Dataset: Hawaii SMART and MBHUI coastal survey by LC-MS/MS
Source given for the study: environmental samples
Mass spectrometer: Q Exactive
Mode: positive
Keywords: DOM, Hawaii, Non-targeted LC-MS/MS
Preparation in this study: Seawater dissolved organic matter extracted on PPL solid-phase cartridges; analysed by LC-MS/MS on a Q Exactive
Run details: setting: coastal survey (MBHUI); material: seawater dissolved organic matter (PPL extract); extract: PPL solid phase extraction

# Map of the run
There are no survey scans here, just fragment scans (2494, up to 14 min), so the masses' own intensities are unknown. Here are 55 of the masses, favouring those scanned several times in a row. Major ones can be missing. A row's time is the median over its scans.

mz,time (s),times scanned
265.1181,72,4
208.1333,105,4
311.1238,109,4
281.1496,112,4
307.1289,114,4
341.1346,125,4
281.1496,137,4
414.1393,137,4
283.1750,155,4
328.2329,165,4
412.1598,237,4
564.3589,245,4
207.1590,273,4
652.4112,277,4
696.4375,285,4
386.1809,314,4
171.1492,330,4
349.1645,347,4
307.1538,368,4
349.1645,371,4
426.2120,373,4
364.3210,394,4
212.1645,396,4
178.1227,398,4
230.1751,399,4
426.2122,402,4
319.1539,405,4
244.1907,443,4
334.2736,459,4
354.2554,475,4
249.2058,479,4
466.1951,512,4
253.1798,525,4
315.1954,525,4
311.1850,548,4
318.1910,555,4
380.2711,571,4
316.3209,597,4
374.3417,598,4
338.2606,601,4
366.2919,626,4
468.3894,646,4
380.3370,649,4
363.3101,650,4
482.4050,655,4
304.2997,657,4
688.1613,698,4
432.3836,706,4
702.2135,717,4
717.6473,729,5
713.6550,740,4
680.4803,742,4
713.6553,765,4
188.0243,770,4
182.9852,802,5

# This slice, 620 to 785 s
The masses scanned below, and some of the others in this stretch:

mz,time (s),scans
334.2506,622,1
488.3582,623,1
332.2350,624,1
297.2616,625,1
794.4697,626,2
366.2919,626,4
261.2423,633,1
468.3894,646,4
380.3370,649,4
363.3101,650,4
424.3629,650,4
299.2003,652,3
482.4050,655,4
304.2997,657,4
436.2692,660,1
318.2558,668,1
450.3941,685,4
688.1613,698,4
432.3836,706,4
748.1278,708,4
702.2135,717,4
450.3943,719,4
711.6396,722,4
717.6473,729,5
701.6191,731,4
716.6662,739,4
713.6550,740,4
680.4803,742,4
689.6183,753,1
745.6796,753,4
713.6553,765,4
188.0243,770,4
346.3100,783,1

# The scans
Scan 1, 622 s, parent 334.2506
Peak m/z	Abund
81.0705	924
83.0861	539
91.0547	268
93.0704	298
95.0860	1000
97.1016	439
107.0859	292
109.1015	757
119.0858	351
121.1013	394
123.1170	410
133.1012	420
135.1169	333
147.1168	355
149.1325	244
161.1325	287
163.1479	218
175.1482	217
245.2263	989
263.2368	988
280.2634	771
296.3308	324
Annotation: By mass alone: 149.1325 C11H17+, 135.1169 C10H15+, 133.1012 C10H13+, 123.1170 C9H15+, 121.1013 C9H13+, 119.0858 C9H11+, 109.1015 C8H13+, 107.0859 C8H11+, 97.1016 C7H13+, 95.0860 C7H11+, 93.0704 C7H9+, 91.0547 C7H7+, 83.0861 C6H11+, 81.0705 C6H9+. Possible markers: 91.0547 (benzyl or tropylium).

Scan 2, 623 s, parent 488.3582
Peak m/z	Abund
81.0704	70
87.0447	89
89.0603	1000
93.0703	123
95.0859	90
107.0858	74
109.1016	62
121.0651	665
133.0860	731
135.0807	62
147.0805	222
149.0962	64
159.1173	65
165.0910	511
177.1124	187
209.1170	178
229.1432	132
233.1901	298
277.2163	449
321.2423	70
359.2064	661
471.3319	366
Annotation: Likely CC(C)(C)CC(C)(C)c1ccc(OCCOCCOCCOCCOCCOCCO)cc1 (C26H46O7, [M+NH4]+). Likely class: Benzene and substituted derivatives.
Possible structures for C26H46O7 [M+NH4]+ (probability):
- CC(C)(C)CC(C)(C)c1ccc(OCCOCCOCCOCCOCCOCCO)cc1 0.76
- none of these 0.24
Assigned peaks:
- 471.3319 = C26H47O7+
- 233.1901 = C16H25O+ (*CCOc1ccc(C(C)(C)CC(C)(C)C)cc1)
- 229.1432 = C12H21O4+
- 209.1170 = C12H17O3+
- 165.0910 = C10H13O2+
- 159.1173 = C12H15+
- 149.0962 = C10H13O+
- 147.0805 = C10H11O+
- 135.0807 = C9H11O+
- 121.0651 = C8H9O+
- 109.1016 = C8H13+
- 107.0858 = C8H11+
- 95.0859 = C7H11+
- 93.0703 = C7H9+
- 87.0447 = C4H7O2+
- 81.0704 = C6H9+

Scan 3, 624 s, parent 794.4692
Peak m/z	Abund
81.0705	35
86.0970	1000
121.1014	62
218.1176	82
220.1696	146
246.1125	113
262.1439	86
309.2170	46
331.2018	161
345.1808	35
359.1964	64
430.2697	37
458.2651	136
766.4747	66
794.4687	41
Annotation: Tentatively Kulolide, C#CCCCC1OC(=O)C(C)NC(=O)C(C(C)C)NC(=O)C2CCCN2C(=O)C(Cc2ccccc2)OC(=O)C(C(C)C)N(C)C(=O)C(C(C)C)NC(=O)C1(C)C or a related isomer (C43H63N5O9, [M+H]+). Likely class: Peptidomimetics.
Possible structures for C43H63N5O9 [M+H]+ (probability):
- Kulolide, C#CCCCC1OC(=O)C(C)NC(=O)C(C(C)C)NC(=O)C2CCCN2C(=O)C(Cc2ccccc2)OC(=O)C(C(C)C)N(C)C(=O)C(C(C)C)NC(=O)C1(C)C 0.31
- none of these 0.69
Assigned peaks:
- 794.4687 = C43H64N5O9+ precursor
- 458.2651 = C25H36N3O5+
- 331.2018 = C19H27N2O3+
- 262.1439 = C15H20NO3+
- 246.1125 = C14H16NO3+
- 220.1696 = C14H22NO+
- 218.1176 = C13H16NO2+
- 121.1014 = C9H13+
- 86.0970 = C5H12N+

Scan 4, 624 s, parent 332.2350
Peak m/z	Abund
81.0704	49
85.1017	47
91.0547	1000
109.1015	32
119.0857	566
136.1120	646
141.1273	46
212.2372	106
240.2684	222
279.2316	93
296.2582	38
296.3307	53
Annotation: Candidate ion formulas, none certain: C17H35NO3P+, score 0.09. By mass alone: 136.1120 C9H14N+, 119.0857 C9H11+, 91.0547 C7H7+. Possible markers: 91.0547 (benzyl or tropylium).

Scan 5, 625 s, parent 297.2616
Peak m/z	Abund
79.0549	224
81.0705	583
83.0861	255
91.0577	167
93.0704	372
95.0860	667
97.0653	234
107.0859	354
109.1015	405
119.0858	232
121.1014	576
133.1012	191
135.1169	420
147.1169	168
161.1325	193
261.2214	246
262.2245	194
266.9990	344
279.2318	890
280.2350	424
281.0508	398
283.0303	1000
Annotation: Composition C18H34NO2+; not identified further. The selected precursor is its M+1 isotope peak.

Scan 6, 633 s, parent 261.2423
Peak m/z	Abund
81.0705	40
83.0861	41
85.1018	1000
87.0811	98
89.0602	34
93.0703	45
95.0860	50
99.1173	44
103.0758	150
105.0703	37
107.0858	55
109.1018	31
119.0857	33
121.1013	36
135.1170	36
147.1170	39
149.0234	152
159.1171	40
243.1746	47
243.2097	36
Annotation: Ion C15H33O3+, likely [M+H]+ of C15H32O3; structure open.
Possible structures for C15H32O3 [M+H]+ (probability):
- CCCCCCCCCCOCCOCC(C)O (in silico) 0.12
- none of these 0.88
Assigned peaks:
- 107.0858 = C8H11+
- 103.0758 = C5H11O2+
- 99.1173 = C7H15+
- 95.0860 = C7H11+
- 93.0703 = C7H9+
- 87.0811 = C5H11O+
- 85.1018 = C6H13+
- 83.0861 = C6H11+
- 81.0705 = C6H9+

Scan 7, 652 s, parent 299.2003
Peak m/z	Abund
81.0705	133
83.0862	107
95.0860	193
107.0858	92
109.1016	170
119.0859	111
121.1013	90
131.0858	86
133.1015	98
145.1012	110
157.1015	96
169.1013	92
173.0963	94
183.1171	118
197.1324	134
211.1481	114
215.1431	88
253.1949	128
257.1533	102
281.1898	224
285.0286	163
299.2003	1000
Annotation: Composition C20H27O2+; not identified further.
Possible structures (probability):
- CC(C#CC1=C(C)CCCC1(C)C)=CC=CC(C)=CC(=O)O as [M+H]+ 0.13
- CC(C#CC1(O)C(C)CCCC1(C)C)=CC=CC(C)=CC(=O)O as [M+H-H2O]+ 0.05
- hydroxyretinoate, CC(C=CC1=C(C)C(O)CCC1(C)C)=CC=CC(C)=CC(=O)O as [M+H-H2O]+ 0.03
- none of these 0.79
Assigned peaks:
- 299.2003 = C20H27O2+ precursor
- 215.1431 = C15H19O+
- 211.1481 = C16H19+
- 197.1324 = C15H17+
- 183.1171 = C14H15+
- 173.0963 = C12H13O+
- 169.1013 = C13H13+
- 157.1015 = C12H13+
- 145.1012 = C11H13+
- 133.1015 = C10H13+
- 131.0858 = C10H11+
- 121.1013 = C9H13+
- 119.0859 = C9H11+
- 109.1016 = C8H13+
- 107.0858 = C8H11+
- 95.0860 = C7H11+
- 83.0862 = C6H11+
- 81.0705 = C6H9+

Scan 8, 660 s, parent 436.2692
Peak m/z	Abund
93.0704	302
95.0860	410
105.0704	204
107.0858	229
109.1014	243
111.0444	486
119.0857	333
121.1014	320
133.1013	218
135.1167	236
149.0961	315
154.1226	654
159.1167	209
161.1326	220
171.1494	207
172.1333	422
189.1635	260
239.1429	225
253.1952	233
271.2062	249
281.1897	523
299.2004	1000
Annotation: Composition C24H38NO6+; not identified further.
Assigned peaks:
- 271.2062 = C19H27O+
- 253.1952 = C19H25+
- 239.1429 = C17H19O+
- 189.1635 = C14H21+
- 172.1333 = C9H18NO2+
- 161.1326 = C12H17+
- 159.1167 = C12H15+
- 154.1226 = C9H16NO+
- 149.0961 = C10H13O+
- 135.1167 = C10H15+
- 133.1013 = C10H13+
- 121.1014 = C9H13+
- 119.0857 = C9H11+
- 111.0444 = C6H7O2+
- 109.1014 = C8H13+
- 107.0858 = C8H11+
- 105.0704 = C8H9+
- 95.0860 = C7H11+
- 93.0704 = C7H9+

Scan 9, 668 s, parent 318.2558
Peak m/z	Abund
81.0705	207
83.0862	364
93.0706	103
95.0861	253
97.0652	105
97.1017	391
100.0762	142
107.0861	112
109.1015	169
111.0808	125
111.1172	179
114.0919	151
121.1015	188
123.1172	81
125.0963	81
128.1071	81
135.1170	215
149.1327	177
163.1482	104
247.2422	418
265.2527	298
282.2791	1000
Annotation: Precursor loses HCl to 282.2791. By mass alone: 163.1482 C12H19+, 149.1327 C11H17+, 135.1170 C10H15+, 128.1071 C7H14NO+, 125.0963 C8H13O+, 123.1172 C9H15+, 121.1015 C9H13+, 114.0919 C6H12NO+, 111.1172 C8H15+, 111.0808 C7H11O+, 109.1015 C8H13+, 107.0861 C8H11+, 100.0762 C5H10NO+, 97.1017 C7H13+, 97.0652 C6H9O+, 95.0861 C7H11+, 93.0706 C7H9+, 83.0862 C6H11+, 81.0705 C6H9+.

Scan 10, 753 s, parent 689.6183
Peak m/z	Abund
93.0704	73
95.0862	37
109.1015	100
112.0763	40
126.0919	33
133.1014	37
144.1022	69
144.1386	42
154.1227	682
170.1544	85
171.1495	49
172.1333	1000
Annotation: Candidate ion formulas, none certain: C43H81N2O4+, score 0.59. Under C43H81N2O4+: peaks explained: 172.1333 C9H18NO2+, 171.1495 C9H19N2O+, 170.1544 C10H20NO+, 154.1227 C9H16NO+, 144.1386 C8H18NO+, 144.1022 C7H14NO2+, 112.0763 C6H10NO+, 109.1015 C8H13+, 93.0704 C7H9+.

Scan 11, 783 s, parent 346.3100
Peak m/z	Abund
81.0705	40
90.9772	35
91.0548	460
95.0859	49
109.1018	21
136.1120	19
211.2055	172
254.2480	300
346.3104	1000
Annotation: Ion C23H40NO+, likely [M]+ of C23H40NO; structure open. Likely class: Benzene and substituted derivatives.
Possible structures for C23H40NO [M]+ (probability):
- CC(=O)CCCCCCCCCCCC[N+](C)(C)Cc1ccccc1 0.06
- CCCCCCCCCCCC(=O)CC[N+](C)(C)Cc1ccccc1 (in silico) 0.04
- CCCCCCCCC(=O)CCCCC[N+](C)(C)Cc1ccccc1 (in silico) 0.03
- none of these 0.87
Assigned peaks:
- 346.3104 = C23H40NO+ precursor
- 254.2480 = C16H32NO+
- 211.2055 = C14H27O+
- 136.1120 = C9H14N+
- 109.1018 = C8H13+
- 95.0859 = C7H11+
- 91.0548 = C7H7+
- 81.0705 = C6H9+

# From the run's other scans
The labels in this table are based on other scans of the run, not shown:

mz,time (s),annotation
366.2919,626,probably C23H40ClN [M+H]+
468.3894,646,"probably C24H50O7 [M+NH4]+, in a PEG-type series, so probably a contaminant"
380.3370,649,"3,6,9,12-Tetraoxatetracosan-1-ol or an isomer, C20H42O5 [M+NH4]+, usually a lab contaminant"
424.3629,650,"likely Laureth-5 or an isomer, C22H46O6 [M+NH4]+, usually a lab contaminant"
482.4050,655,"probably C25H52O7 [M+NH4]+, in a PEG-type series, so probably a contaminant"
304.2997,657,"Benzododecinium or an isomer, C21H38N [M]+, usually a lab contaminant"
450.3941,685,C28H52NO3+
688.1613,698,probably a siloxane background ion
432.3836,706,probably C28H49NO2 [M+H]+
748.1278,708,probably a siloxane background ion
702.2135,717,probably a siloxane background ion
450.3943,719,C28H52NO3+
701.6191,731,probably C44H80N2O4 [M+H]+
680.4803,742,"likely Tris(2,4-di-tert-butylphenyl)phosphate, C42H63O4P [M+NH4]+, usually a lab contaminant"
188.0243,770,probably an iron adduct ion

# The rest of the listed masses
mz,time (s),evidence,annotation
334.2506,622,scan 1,unknown
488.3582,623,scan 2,"likely CC(C)(C)CC(C)(C)c1ccc(OCCOCCOCCOCCOCCOCCO)cc1, C26H46O7 [M+NH4]+, usually a lab contaminant"
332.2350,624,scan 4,unknown
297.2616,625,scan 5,perhaps an isotope peak of C18H34NO2+
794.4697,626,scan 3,"tentatively Kulolide or an isomer, C43H63N5O9 [M+H]+"
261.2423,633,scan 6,probably C15H32O3 [M+H]+
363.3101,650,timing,"probably [M+H]+ of the molecule that gives 380.3370 (3,6,9,12-Tetraoxatetracosan-1-ol or an isomer), usually a lab contaminant"
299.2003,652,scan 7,C20H27O2+
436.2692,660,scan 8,C24H38NO6+
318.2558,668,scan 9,unknown
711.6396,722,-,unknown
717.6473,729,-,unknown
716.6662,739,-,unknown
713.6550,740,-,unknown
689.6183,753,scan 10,unknown
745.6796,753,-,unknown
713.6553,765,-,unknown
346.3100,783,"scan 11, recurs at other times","probably C23H40NO [M]+ (perhaps background, or a peak's tail)"

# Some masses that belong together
- At 649 s, 2 masses probably come from one molecule, 3,6,9,12-Tetraoxatetracosan-1-ol or an isomer (C20H42O5), usually a lab contaminant: 380.3370 [M+NH4]+ and 363.3101 [M+H]+.